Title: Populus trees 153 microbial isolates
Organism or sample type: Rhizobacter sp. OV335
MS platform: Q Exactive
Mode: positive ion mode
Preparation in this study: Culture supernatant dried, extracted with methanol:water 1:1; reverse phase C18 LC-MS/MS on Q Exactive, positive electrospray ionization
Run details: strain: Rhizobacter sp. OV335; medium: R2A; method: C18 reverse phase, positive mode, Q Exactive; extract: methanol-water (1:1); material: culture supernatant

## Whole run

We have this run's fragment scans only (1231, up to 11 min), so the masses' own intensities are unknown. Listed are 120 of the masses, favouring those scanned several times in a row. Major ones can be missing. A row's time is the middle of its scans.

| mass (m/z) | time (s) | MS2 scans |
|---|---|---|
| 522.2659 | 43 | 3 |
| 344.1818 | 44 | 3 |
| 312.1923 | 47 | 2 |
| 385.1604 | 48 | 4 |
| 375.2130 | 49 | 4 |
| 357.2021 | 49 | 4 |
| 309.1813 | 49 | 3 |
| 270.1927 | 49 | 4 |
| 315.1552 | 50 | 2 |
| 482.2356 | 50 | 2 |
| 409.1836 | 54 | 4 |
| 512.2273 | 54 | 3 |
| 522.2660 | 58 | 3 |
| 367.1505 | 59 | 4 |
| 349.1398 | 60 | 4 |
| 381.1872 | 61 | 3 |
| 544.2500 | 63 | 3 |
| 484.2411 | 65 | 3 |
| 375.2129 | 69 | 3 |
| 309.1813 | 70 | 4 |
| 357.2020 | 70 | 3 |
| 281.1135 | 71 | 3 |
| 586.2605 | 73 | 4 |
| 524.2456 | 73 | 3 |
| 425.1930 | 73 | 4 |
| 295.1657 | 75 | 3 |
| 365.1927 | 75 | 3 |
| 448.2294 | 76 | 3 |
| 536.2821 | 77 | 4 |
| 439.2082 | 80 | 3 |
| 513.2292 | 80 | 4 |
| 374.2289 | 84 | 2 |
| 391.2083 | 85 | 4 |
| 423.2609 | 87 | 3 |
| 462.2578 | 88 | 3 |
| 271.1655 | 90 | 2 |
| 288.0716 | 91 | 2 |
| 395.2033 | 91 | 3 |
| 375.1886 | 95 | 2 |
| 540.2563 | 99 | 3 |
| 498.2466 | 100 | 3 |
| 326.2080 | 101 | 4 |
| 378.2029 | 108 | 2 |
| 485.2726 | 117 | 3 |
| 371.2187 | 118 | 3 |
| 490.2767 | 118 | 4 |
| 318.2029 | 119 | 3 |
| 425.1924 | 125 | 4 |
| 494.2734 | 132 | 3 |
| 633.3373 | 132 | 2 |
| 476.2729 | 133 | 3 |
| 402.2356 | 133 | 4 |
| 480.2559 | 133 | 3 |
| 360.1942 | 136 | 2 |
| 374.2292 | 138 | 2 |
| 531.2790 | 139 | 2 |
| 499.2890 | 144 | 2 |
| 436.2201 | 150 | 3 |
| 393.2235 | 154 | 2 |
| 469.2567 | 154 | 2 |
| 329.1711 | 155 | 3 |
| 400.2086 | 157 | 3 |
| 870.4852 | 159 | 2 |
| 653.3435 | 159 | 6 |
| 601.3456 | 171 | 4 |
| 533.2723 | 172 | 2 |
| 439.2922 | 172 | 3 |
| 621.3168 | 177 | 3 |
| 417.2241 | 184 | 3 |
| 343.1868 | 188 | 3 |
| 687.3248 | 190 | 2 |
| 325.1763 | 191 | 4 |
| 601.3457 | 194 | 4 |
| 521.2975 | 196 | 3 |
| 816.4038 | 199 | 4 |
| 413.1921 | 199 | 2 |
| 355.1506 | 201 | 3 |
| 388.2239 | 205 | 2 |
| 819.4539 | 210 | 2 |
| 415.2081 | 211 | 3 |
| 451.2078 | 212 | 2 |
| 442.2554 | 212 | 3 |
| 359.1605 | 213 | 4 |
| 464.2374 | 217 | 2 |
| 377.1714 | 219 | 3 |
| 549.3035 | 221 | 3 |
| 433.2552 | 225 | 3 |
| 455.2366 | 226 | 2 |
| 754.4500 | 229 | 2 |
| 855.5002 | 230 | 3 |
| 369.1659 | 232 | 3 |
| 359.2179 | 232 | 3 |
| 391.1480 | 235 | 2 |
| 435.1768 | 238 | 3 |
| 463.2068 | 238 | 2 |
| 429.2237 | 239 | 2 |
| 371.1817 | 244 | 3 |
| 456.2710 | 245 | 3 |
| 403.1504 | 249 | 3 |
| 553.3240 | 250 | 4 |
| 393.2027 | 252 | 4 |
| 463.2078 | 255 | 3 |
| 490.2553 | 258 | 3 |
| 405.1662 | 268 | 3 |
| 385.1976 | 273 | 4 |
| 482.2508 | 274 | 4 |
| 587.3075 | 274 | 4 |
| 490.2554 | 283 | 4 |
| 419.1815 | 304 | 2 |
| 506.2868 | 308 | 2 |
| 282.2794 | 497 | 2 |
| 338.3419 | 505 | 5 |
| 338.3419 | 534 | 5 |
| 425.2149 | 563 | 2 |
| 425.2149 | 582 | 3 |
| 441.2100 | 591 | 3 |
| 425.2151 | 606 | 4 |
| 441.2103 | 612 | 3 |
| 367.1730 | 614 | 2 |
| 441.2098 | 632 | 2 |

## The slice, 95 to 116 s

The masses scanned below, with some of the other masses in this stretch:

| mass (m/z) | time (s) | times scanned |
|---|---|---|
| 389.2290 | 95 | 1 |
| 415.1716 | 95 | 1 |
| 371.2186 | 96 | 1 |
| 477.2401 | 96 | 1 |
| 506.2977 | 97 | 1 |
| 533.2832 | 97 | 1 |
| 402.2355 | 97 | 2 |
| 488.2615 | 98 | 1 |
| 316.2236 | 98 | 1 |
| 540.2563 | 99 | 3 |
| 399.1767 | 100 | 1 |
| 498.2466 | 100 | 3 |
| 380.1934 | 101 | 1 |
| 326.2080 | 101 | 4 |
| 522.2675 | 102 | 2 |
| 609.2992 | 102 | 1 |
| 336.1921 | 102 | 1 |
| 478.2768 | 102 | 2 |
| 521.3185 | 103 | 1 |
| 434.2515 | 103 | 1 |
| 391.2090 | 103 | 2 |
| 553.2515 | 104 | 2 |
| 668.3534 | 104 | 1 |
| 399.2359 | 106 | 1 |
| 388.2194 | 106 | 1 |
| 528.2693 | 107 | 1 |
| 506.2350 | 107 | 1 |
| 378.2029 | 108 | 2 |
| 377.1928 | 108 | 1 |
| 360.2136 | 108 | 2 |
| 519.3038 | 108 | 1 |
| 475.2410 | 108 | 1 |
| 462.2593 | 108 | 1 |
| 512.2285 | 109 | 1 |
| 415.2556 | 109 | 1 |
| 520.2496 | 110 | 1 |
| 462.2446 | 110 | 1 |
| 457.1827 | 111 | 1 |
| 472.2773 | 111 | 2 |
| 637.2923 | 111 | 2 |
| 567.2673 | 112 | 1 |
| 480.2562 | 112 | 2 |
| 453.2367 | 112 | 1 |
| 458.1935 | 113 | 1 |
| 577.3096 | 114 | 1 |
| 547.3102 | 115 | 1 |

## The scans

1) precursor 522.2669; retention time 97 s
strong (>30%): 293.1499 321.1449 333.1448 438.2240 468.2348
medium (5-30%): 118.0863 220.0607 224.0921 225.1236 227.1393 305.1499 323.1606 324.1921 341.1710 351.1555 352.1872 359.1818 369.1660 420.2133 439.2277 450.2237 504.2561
Losses from the precursor: H2O to 504.2561, 3 H2O to 468.2348. By mass alone: 118.0863 C5H12NO2+. Formula: undetermined. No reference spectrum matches.

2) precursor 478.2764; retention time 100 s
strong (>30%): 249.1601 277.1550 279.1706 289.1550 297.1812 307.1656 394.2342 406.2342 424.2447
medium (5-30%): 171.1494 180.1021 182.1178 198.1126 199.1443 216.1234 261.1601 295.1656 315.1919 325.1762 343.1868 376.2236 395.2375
Losses from the precursor: 3 H2O to 424.2447. Peaks explained: 424.2447 C21H34N3O6+, 394.2342 C20H32N3O5+, 249.1601 C14H21N2O2+. C21H40N3O9+; most likely C21H39N3O9 as [M+H]+. No structure assigned.
Structure candidates for C21H39N3O9 [M+H]+, most likely first: CC(C)C(NC(=O)C(NC(=O)C(NCC(=O)C(O)C(O)C(O)CO)C(C)C)C(C)C)C(=O)O (in silico): 0.12; none of these: 0.88

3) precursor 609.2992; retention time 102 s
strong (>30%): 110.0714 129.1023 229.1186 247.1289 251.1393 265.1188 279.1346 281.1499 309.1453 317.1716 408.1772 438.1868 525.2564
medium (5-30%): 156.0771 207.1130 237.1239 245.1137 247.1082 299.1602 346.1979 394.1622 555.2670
Losses from the precursor: 3 H2O to 555.2670. By mass alone: 156.0771 C6H10N3O2+, 110.0714 C5H8N3+. Formula: undetermined. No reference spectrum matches.

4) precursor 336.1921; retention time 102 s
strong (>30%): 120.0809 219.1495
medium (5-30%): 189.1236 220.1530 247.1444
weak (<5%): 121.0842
Peaks explained: 247.1444 C14H19N2O2+, 219.1495 C13H19N2O+, 189.1236 C8H17N2O3+. [M+H]+ of C17H25N3O4; a weak lead is Phe-Val-Ala, CC(NC(=O)C(NC(=O)C(N)Cc1ccccc1)C(C)C)C(=O)O or something close to it.
Structure candidates for C17H25N3O4 [M+H]+, most likely first: Phe-Val-Ala, CC(NC(=O)C(NC(=O)C(N)Cc1ccccc1)C(C)C)C(=O)O: 0.35; none of these: 0.65

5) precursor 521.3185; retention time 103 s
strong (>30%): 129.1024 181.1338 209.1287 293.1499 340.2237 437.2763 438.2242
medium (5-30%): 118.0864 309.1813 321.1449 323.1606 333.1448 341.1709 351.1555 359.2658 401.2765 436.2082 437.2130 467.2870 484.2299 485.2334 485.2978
Losses from the precursor: 2 H2O to 485.2978, 3 H2O to 467.2870, C6H10O5 to 359.2658. Tentative composition C23H45N4O9+. A better scan would help confirm this.

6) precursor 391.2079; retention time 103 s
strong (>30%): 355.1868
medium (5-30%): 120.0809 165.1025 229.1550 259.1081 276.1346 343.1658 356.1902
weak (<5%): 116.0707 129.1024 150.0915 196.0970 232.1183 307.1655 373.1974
Losses from the precursor: 2 H2O to 355.1868. C17H31N2O8+; most likely C17H30N2O8 as [M+H]+. No structure assigned. A better scan would help confirm this.
Structure candidates for C17H30N2O8 [M+H]+, most likely first: CC(C)CC(NC(=O)C1CCCN1CC(=O)C(O)C(O)C(O)CO)C(=O)O (in silico): 0.10; none of these: 0.90

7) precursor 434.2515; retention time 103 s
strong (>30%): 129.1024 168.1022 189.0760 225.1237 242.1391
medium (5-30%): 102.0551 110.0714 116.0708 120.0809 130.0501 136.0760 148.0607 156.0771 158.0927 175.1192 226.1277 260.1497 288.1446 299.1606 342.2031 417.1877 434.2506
Fragments: 242.1391 C12H20NO4+, 225.1237 C11H17N2O3+, 189.0760 C8H13O5+, 168.1022 C9H14NO2+, 158.0927 C6H12N3O2+, 110.0714 C5H8N3+. Tentative composition C19H36N3O8+.

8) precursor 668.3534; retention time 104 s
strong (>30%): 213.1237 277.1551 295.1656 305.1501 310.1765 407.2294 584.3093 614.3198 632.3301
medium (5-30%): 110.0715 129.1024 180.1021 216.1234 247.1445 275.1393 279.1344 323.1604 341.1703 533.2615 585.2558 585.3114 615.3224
By mass alone: 110.0715 C5H8N3+. Formula: undetermined. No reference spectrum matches.

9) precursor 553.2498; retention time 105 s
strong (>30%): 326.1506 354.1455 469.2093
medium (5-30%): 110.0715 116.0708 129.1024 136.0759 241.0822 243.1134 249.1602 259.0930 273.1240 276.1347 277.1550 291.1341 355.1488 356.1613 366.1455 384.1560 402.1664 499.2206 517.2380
C25H37N4O10+; most likely C25H36N4O10 as [M+H]+. No structure assigned. A better scan would help confirm this.

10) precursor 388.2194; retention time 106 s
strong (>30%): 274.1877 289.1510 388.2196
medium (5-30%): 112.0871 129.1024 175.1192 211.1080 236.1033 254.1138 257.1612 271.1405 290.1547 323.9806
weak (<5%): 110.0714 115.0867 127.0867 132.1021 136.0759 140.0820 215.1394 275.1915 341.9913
Assigned ions: 289.1510 C11H21N4O5+, 274.1877 C11H24N5O3+, 175.1192 C6H15N4O2+. C16H30N5O6+; most likely C16H29N5O6 as [M+H]+. No structure assigned.

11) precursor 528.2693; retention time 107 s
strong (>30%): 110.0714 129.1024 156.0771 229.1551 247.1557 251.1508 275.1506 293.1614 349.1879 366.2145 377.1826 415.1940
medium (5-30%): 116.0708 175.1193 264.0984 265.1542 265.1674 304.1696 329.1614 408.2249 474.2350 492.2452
By mass alone: 156.0771 C6H10N3O2+, 116.0708 C5H10NO2+, 110.0714 C5H8N3+. Formula: undetermined. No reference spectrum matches.

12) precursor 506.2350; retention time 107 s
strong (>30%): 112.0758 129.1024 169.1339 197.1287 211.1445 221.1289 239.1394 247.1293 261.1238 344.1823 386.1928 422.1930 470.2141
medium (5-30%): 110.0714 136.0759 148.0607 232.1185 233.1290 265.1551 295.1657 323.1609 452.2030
Losses from the precursor: 2 H2O to 470.2141, 3 H2O to 452.2030, C6H10O5 to 344.1823. Peaks explained: 470.2141 C21H32N3O9+, 344.1823 C15H26N3O6+, 211.1445 C11H19N2O2+. C21H36N3O11+; most likely C21H35N3O11 as [M+H]+. No structure assigned.

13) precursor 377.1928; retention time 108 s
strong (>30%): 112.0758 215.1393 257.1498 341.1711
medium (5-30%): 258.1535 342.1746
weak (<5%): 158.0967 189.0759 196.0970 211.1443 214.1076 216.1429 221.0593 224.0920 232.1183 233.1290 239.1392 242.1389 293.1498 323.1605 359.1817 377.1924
Losses from the precursor: 2 H2O to 341.1711, C6H10O5 to 215.1393. C16H29N2O8+; most likely C16H28N2O8 as [M+H]+. No structure assigned.

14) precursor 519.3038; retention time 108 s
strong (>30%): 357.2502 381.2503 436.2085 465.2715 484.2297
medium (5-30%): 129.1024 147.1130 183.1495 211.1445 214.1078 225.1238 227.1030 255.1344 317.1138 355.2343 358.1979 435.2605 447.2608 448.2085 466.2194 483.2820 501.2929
Losses from the precursor: 2 H2O to 483.2820, 3 H2O to 465.2715, C6H10O5 to 357.2502. Assigned ions: 465.2715 C23H37N4O6+, 381.2503 C19H33N4O4+, 357.2502 C17H33N4O4+, 147.1130 C6H15N2O2+. C23H43N4O9+; most likely C23H42N4O9 as [M+H]+. No structure assigned.

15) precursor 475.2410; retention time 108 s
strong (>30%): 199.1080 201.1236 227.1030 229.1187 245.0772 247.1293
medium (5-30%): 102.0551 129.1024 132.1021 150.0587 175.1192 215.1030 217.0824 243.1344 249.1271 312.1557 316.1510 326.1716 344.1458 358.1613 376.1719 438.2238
C20H35N4O9+; most likely C20H34N4O9 as [M+H]+. No structure assigned. A better scan would help confirm this.

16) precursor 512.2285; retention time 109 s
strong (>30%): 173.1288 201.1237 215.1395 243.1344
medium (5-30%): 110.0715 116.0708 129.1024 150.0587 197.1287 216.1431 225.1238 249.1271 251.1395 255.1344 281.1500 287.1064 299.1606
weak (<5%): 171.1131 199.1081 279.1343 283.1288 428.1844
Fragment formulas: 215.1395 C10H19N2O3+, 173.1288 C8H17N2O2+. C20H38N3O10S+; most likely C20H37N3O10S as [M+H]+. No structure assigned.

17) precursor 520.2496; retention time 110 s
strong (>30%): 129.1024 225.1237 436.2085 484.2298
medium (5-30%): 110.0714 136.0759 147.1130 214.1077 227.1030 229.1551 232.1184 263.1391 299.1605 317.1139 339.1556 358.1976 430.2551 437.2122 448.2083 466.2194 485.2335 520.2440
Losses from the precursor: 2 H2O to 484.2298, 3 H2O to 466.2194, C6H10O5 to 358.1976. Assigned ions: 484.2298 C22H34N3O9+, 466.2194 C22H32N3O8+, 436.2085 C21H30N3O7+, 225.1237 C11H17N2O3+. Tentative composition C22H38N3O11+.

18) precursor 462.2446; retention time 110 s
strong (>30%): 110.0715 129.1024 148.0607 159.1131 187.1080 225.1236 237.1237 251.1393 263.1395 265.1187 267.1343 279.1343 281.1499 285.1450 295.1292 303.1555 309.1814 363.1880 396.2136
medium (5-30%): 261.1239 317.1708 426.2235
Losses from the precursor: 2 H2O to 426.2235. Tentative composition C20H36N3O9+. This ion alone may not settle the call.

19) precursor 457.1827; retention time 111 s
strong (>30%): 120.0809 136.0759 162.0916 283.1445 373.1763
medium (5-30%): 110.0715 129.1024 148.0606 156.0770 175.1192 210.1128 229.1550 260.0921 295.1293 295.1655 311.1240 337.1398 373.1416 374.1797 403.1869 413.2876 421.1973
Losses from the precursor: C6H10O5 to 295.1293. Tentative composition C20H29N2O10+. A better scan would help confirm this.

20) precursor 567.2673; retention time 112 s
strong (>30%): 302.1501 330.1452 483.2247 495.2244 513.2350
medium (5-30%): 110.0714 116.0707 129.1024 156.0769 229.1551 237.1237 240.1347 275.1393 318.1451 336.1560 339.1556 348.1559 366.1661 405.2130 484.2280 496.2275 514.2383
Losses from the precursor: 3 H2O to 513.2350. By mass alone: 156.0769 C6H10N3O2+, 116.0707 C5H10NO2+, 110.0714 C5H8N3+. Formula: undetermined. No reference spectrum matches.

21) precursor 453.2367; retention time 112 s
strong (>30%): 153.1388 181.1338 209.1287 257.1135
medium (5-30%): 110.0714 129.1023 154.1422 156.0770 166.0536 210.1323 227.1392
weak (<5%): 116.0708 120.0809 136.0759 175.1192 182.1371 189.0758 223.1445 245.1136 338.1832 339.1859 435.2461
Fragment formulas: 209.1287 C11H17N2O2+, 181.1338 C10H17N2O+, 153.1388 C9H17N2+. C21H33N4O7+; most likely C21H32N4O7 as [M+H]+. No structure assigned.

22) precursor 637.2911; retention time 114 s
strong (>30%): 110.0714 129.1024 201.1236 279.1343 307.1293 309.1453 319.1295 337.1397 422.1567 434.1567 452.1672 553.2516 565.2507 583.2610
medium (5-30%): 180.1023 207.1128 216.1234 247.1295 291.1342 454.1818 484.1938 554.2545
Losses from the precursor: 3 H2O to 583.2610. Tentative composition C29H42N5O11+. The selected precursor is its M+1 isotope peak.

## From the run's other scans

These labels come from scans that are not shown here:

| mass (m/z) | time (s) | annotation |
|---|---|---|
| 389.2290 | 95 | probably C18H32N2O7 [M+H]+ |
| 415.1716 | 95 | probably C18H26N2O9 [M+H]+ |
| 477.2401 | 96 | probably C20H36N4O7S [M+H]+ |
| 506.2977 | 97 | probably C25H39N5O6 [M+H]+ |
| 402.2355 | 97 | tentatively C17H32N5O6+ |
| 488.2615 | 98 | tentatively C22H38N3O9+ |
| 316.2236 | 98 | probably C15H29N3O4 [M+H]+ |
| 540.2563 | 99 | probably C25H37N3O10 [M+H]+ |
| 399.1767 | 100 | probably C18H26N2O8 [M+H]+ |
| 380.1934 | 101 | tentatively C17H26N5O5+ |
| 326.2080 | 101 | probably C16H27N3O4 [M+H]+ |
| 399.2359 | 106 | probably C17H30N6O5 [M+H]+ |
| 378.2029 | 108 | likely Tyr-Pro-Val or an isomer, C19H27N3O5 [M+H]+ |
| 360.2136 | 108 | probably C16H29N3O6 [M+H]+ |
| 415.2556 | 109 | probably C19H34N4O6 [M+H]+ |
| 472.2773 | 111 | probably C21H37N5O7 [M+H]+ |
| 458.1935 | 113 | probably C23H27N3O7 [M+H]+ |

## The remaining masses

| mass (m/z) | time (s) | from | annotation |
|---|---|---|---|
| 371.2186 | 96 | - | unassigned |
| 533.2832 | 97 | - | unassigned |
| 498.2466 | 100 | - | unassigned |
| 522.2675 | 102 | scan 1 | unassigned |
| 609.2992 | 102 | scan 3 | unassigned |
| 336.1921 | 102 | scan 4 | tentatively Phe-Val-Ala or an isomer, C17H25N3O4 [M+H]+ |
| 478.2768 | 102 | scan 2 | probably C21H39N3O9 [M+H]+ |
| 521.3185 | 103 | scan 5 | tentatively C23H45N4O9+ |
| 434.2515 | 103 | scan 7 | tentatively C19H36N3O8+ |
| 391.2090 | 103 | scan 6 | probably C17H30N2O8 [M+H]+ |
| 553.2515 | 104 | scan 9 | probably C25H36N4O10 [M+H]+ |
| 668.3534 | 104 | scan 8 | unassigned |
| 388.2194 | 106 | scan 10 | probably C16H29N5O6 [M+H]+ |
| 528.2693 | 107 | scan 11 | unassigned |
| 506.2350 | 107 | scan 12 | probably C21H35N3O11 [M+H]+ |
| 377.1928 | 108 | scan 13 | probably C16H28N2O8 [M+H]+ |
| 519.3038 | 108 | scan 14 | probably C23H42N4O9 [M+H]+ |
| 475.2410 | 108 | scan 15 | probably C20H34N4O9 [M+H]+ |
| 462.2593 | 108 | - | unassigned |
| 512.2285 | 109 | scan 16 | probably C20H37N3O10S [M+H]+ |
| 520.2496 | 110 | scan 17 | tentatively C22H38N3O11+ |
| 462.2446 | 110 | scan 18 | tentatively C20H36N3O9+ |
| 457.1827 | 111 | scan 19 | tentatively C20H29N2O10+ |
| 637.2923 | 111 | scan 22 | perhaps an isotope peak of C29H42N5O11+ |
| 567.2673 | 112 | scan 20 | unassigned |
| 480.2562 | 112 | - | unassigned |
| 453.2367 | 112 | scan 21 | probably C21H32N4O7 [M+H]+ |
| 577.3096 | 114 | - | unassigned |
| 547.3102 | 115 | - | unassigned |